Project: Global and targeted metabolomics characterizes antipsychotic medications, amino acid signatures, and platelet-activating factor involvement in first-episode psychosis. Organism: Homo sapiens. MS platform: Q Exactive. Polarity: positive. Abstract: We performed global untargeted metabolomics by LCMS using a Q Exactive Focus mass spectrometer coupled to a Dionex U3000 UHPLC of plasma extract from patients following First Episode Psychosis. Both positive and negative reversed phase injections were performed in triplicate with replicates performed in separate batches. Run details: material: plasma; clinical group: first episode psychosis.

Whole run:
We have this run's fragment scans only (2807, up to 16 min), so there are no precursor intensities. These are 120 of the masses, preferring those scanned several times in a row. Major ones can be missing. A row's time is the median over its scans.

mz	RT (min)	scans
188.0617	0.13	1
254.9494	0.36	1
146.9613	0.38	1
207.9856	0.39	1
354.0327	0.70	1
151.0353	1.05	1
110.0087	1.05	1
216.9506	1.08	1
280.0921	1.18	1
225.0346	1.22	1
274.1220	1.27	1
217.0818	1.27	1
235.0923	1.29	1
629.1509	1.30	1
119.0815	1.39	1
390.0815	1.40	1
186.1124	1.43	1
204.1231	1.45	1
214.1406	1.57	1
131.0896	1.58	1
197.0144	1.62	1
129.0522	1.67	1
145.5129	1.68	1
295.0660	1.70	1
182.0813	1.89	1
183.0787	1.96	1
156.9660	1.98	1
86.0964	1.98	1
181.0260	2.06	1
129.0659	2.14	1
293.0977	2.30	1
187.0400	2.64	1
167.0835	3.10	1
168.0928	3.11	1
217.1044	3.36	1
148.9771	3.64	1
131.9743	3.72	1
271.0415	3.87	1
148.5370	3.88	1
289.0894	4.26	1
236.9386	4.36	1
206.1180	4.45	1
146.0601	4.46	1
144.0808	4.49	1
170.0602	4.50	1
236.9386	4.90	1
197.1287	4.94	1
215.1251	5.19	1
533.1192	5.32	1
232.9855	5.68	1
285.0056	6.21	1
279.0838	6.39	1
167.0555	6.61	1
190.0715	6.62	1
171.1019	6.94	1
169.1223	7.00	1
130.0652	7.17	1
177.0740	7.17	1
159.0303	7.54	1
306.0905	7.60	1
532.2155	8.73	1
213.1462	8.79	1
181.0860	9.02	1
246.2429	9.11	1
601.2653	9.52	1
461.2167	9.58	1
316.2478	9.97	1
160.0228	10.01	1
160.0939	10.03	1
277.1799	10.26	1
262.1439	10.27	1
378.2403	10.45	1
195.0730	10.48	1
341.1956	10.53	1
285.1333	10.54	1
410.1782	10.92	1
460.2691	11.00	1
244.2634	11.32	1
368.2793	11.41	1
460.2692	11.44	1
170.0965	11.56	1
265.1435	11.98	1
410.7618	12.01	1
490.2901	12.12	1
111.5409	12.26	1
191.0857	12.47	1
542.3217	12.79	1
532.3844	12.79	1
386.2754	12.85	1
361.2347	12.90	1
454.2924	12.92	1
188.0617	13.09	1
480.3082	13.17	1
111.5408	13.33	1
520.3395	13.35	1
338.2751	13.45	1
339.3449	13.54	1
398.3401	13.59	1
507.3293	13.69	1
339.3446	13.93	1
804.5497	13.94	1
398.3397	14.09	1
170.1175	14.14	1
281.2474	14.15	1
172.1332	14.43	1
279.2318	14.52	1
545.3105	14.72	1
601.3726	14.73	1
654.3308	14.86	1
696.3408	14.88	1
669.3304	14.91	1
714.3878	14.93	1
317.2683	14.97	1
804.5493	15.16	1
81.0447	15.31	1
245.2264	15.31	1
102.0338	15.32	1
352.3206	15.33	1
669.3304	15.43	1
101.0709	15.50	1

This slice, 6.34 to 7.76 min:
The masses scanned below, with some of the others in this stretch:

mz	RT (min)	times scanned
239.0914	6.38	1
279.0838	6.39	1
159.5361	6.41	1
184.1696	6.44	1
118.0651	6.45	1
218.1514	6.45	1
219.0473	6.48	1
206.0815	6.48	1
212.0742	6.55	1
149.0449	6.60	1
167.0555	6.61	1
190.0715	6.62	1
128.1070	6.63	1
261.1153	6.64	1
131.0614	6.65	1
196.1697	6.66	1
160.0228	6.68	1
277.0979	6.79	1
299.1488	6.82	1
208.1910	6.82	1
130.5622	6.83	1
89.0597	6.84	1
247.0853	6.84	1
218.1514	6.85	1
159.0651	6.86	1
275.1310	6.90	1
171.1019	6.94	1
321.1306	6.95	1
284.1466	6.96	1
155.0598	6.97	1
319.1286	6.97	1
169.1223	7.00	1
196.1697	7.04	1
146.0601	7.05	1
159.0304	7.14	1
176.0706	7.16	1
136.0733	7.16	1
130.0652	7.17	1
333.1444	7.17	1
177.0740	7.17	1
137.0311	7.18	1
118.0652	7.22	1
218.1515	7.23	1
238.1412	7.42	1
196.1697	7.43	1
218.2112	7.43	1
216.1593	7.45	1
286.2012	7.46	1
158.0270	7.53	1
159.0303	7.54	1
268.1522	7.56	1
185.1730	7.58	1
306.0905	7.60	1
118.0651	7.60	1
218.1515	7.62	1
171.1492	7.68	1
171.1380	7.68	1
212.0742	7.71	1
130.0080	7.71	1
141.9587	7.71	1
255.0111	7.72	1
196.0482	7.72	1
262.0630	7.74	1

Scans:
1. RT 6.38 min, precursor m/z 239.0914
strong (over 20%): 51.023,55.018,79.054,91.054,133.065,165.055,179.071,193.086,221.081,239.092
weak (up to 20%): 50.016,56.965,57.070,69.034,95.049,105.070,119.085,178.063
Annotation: Likely formula C12H14O5 ([M+H]+, ion C12H15O5+). Confidence 0.87.
Possible structures for C12H14O5 [M+H]+ (probability):
  25% 3-carboxy-4-methyl-5-propylene-2-furanpropanoic acid, CC=Cc1oc(CCC(=O)O)c(C(=O)O)c1C
  3% 3,4-dimethyl-5-carboxyethyl-2-furanacrylic acid, Cc1c(C=CC(=O)O)oc(CCC(=O)O)c1C
  72% not listed

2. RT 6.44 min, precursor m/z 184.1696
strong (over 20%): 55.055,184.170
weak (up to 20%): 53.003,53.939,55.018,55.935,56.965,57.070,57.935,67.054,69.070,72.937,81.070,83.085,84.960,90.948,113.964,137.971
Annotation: Composition C11H22NO+; not identified further. Confidence 0.98.

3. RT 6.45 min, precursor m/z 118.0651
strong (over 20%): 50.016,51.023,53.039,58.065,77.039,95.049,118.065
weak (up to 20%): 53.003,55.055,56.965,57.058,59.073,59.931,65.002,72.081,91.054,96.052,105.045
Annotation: Composition C8H8N+; not identified further. Possibly formed in the source. Confidence 0.99.

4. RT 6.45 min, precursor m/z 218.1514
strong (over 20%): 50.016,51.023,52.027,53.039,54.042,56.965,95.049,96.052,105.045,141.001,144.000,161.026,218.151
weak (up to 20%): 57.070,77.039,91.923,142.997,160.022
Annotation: Composition C12H21NNaO+; not identified further. This ion alone may not settle the call. Confidence 0.97.

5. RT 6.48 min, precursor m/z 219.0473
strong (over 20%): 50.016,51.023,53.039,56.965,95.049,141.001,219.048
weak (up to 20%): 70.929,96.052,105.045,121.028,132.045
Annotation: Composition C12H11O2S+; not identified further. Confidence 1.00. Class: Benzene and substituted derivatives.

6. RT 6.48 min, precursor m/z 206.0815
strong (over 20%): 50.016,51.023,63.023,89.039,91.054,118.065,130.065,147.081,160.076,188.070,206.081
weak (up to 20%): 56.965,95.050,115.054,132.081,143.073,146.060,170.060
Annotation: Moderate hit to Indolelactic acid, O=C(O)C(O)Cc1c[nH]c2ccccc12; C11H11NO3 as [M+H]+. The formula is firmer than the structure. Compound class: Organoheterocyclic compounds > Indoles and derivatives.

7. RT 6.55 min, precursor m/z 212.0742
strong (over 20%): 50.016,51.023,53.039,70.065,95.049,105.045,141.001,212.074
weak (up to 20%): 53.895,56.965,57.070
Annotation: Tentative composition C10H14NO2S+. Confidence 0.54.
Possible structures for C10H13NO2S [M+H]+ (probability):
  44% 1-(benzenesulfonyl)pyrrolidine, O=S(=O)(c1ccccc1)N1CCCC1
  56% not listed

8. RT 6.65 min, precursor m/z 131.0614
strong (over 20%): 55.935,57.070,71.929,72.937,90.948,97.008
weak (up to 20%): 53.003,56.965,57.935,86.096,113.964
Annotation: Small ions: 57.070 C4H9+.

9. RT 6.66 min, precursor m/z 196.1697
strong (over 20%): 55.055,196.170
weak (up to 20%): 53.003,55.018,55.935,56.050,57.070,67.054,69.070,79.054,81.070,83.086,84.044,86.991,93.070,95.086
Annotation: Likely formula C12H21NO ([M+H]+, ion C12H22NO+). Confidence 0.75.
Possible structures for C12H21NO [M+H]+ (probability):
  16% 5-[(E)-oct-1-enyl]pyrrolidin-2-one, CCCCCCC=CC1CCC(=O)N1
  84% not listed

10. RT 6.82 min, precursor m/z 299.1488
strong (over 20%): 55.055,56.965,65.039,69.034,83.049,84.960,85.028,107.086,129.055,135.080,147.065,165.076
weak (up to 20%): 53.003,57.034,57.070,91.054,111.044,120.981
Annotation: Small ions: 135.080 C9H11O+, 129.055 C6H9O3+, 107.086 C8H11+, 83.049 C5H7O+, 69.034 C4H5O+. Tentative formulas, best first: C15H23O6+ 0.64. If right, neutral C15H22O6, [M+H]+.

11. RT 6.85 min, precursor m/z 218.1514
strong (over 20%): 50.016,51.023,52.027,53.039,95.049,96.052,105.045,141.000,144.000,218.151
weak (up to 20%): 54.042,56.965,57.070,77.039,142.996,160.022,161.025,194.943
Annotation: Composition C12H21NNaO+; not identified further. This ion alone may not settle the call. Confidence 0.96.

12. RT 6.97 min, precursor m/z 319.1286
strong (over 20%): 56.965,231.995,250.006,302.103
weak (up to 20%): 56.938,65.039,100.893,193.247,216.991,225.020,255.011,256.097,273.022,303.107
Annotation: Mass differences fit NH3 to 302.103. Tentative composition C16H19N2O5+. This scan alone may not settle the call. Some main peaks are unassigned, so the spectrum may be mixed.

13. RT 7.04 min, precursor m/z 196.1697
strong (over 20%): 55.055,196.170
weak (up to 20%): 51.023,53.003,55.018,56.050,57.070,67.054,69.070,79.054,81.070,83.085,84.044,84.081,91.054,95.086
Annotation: Likely formula C12H21NO ([M+H]+, ion C12H22NO+). Confidence 0.75.
Possible structures for C12H21NO [M+H]+ (probability):
  17% 5-[(E)-oct-1-enyl]pyrrolidin-2-one, CCCCCCC=CC1CCC(=O)N1
  83% not listed

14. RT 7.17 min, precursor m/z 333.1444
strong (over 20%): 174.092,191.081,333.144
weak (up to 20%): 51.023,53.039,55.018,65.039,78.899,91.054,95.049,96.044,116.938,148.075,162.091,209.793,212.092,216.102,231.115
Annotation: Composition C17H21N2O5+; not identified further. Confidence 0.94.
Possible structures for C17H20N2O5 [M+H]+ (probability):
  14% Cc1ccc2c(c1)N1C(=O)OCC1CCN(C(=O)CCC(=O)O)C2
  86% not listed

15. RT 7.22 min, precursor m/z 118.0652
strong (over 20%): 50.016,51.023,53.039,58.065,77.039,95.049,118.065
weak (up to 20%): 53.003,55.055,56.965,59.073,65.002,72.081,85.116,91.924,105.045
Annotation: Composition C8H8N+; not identified further. Confidence 0.99.

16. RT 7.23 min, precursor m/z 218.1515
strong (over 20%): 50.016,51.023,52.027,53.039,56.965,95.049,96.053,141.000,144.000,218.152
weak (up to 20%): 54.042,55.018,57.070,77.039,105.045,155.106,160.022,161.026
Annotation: Composition C12H21NNaO+; not identified further. This ion alone may not settle the call. Confidence 0.95.

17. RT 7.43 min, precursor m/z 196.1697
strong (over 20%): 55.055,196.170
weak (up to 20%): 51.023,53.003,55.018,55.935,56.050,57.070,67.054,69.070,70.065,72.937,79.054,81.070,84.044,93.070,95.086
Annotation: Likely formula C12H21NO ([M+H]+, ion C12H22NO+). Confidence 0.74.
Possible structures for C12H21NO [M+H]+ (probability):
  16% 5-[(E)-oct-1-enyl]pyrrolidin-2-one, CCCCCCC=CC1CCC(=O)N1
  84% not listed

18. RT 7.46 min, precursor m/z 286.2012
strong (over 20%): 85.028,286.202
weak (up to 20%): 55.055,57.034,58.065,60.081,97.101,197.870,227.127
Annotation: Level 3: CAR 8:1 | C15H27NO4 | [M+H]+.

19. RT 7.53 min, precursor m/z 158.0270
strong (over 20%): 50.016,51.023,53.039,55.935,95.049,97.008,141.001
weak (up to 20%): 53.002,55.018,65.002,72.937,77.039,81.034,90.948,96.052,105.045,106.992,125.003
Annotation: [M+H]+ of C6H7NO2S. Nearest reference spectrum Benzenesulfonamide, NS(=O)(=O)c1ccccc1; the fit is partial, so an isomer is as likely.

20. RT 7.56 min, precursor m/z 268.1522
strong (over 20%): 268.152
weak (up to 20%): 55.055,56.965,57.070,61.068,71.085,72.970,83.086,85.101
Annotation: Likely formula C12H23NO4 ([M+Na]+, ion C12H23NNaO4+). Confidence 0.92. Class: Piperidines. This ion alone may not settle the call.

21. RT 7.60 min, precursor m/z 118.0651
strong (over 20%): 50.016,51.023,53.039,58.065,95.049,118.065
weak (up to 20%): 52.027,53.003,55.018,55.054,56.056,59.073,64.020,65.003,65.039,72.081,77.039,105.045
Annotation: Composition C8H8N+; not identified further. Confidence 0.99.

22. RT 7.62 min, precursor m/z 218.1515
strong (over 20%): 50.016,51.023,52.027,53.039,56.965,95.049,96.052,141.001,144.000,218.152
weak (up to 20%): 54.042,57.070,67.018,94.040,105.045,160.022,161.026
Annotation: Composition C12H21NNaO+; not identified further. This ion alone may not settle the call. Confidence 0.93.

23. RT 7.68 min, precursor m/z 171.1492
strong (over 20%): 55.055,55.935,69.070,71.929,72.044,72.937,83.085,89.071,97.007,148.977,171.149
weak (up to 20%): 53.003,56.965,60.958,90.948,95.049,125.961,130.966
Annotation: Likely formula C9H18N2O ([M+H]+, ion C9H19N2O+). Confidence 0.94.
Possible structures for C9H18N2O [M+H]+ (probability):
  30% 3-Cyclohexyl-1,1-dimethylurea, CN(C)C(=O)NC1CCCCC1
  3% N,N,4,4,6-pentamethyl-5,6-dihydro-1,3-oxazin-2-amine, CC1CC(C)(C)N=C(N(C)C)O1
  67% not listed

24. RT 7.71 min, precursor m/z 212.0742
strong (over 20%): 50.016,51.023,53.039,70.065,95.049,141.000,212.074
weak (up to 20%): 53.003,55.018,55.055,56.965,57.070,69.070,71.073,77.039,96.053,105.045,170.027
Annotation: Tentative composition C10H14NO2S+. Confidence 0.54.
Possible structures for C10H13NO2S [M+H]+ (probability):
  44% 1-(benzenesulfonyl)pyrrolidine, O=S(=O)(c1ccccc1)N1CCCC1
  56% not listed

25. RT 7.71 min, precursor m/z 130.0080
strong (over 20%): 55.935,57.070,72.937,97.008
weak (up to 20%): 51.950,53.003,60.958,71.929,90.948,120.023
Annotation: Reads as inorganic or metal-containing ion. Confidence 0.80.

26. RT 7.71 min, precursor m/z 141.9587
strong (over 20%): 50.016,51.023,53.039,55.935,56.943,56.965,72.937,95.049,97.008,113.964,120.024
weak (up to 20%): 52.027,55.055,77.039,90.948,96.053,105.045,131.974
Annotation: Probably not a sample metabolite as such: iron adduct ion, FeC3H4NO2+. Confidence 0.97.

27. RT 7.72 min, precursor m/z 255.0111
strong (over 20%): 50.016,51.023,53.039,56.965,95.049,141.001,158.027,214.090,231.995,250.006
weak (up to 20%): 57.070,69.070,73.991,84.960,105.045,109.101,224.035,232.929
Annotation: Small ions: 53.039 C4H5+, 51.023 C4H3+.

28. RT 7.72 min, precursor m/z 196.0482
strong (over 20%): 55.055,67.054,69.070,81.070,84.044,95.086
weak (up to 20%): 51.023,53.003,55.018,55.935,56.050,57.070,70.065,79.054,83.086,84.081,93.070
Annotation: Small ions: 84.044 C4H6NO+, 55.018 C3H3O+, 51.023 C4H3+. Tentative formulas, best first: C6H11KN3O2+ 0.11.

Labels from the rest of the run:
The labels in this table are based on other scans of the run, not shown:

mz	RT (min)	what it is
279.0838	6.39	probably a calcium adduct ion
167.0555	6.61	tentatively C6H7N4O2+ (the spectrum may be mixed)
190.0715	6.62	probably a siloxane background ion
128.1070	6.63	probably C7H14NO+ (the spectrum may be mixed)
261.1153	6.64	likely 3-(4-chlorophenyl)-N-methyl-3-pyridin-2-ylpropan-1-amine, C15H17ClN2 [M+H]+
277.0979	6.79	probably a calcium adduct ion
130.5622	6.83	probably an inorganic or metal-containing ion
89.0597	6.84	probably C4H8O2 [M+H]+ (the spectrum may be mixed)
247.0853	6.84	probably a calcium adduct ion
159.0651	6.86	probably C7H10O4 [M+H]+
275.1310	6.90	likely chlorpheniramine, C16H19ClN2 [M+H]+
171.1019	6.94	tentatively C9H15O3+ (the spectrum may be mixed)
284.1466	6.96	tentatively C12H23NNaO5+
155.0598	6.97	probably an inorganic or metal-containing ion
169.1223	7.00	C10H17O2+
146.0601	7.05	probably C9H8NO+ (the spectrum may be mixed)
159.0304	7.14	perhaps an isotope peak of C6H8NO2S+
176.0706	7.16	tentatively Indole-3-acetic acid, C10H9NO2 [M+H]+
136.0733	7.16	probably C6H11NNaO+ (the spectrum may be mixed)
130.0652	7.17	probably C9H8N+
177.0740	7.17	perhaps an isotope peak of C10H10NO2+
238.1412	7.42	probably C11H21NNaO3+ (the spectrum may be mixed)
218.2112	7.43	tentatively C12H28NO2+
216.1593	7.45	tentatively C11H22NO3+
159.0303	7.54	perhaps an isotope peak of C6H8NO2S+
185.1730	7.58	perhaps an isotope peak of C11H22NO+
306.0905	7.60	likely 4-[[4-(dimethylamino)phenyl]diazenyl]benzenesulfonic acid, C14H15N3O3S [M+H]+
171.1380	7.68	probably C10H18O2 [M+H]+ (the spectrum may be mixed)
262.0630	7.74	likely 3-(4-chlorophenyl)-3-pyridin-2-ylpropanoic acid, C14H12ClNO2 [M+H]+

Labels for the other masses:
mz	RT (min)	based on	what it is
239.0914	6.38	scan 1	probably C12H14O5 [M+H]+
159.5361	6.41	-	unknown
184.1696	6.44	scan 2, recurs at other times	C11H22NO+ (perhaps background, or a peak's tail)
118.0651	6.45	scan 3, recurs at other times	C8H8N+ (perhaps background, or a peak's tail)
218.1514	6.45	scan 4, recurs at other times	probably C12H21NNaO+ (perhaps background, or a peak's tail)
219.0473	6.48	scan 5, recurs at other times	C12H11O2S+ (perhaps background, or a peak's tail)
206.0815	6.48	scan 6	tentatively Indolelactic acid or an isomer, C11H11NO3 [M+H]+
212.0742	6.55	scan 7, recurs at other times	tentatively C10H14NO2S+ (perhaps background, or a peak's tail)
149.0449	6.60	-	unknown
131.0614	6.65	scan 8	unknown
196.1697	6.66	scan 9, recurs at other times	probably C12H21NO [M+H]+ (perhaps background, or a peak's tail)
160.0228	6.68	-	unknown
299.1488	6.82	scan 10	unknown
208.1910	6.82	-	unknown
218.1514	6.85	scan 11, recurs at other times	probably C12H21NNaO+ (perhaps background, or a peak's tail)
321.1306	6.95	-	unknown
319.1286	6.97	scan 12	tentatively C16H19N2O5+ (the spectrum may be mixed)
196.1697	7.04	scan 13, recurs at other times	probably C12H21NO [M+H]+ (perhaps background, or a peak's tail)
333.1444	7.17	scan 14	C17H21N2O5+
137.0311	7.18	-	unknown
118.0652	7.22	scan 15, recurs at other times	C8H8N+ (perhaps background, or a peak's tail)
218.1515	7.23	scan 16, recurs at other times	probably C12H21NNaO+ (perhaps background, or a peak's tail)
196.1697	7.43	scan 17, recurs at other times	probably C12H21NO [M+H]+ (perhaps background, or a peak's tail)
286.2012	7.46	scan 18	CAR 8:1, C15H27NO4 [M+H]+
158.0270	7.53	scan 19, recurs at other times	tentatively Benzenesulfonamide or an isomer, C6H7NO2S [M+H]+ (perhaps background, or a peak's tail)
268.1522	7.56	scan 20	probably C12H23NO4 [M+Na]+
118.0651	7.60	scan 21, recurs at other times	C8H8N+ (perhaps background, or a peak's tail)
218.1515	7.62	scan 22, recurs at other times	probably C12H21NNaO+ (perhaps background, or a peak's tail)
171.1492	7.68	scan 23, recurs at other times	probably C9H18N2O [M+H]+ (perhaps background, or a peak's tail)
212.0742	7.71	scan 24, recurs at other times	tentatively C10H14NO2S+ (perhaps background, or a peak's tail)
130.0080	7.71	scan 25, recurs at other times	probably an inorganic or metal-containing ion (perhaps background, or a peak's tail)
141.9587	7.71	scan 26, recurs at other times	probably an iron adduct ion (perhaps background, or a peak's tail)
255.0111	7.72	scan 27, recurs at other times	unknown (perhaps background, or a peak's tail)
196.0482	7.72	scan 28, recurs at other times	unknown (perhaps background, or a peak's tail)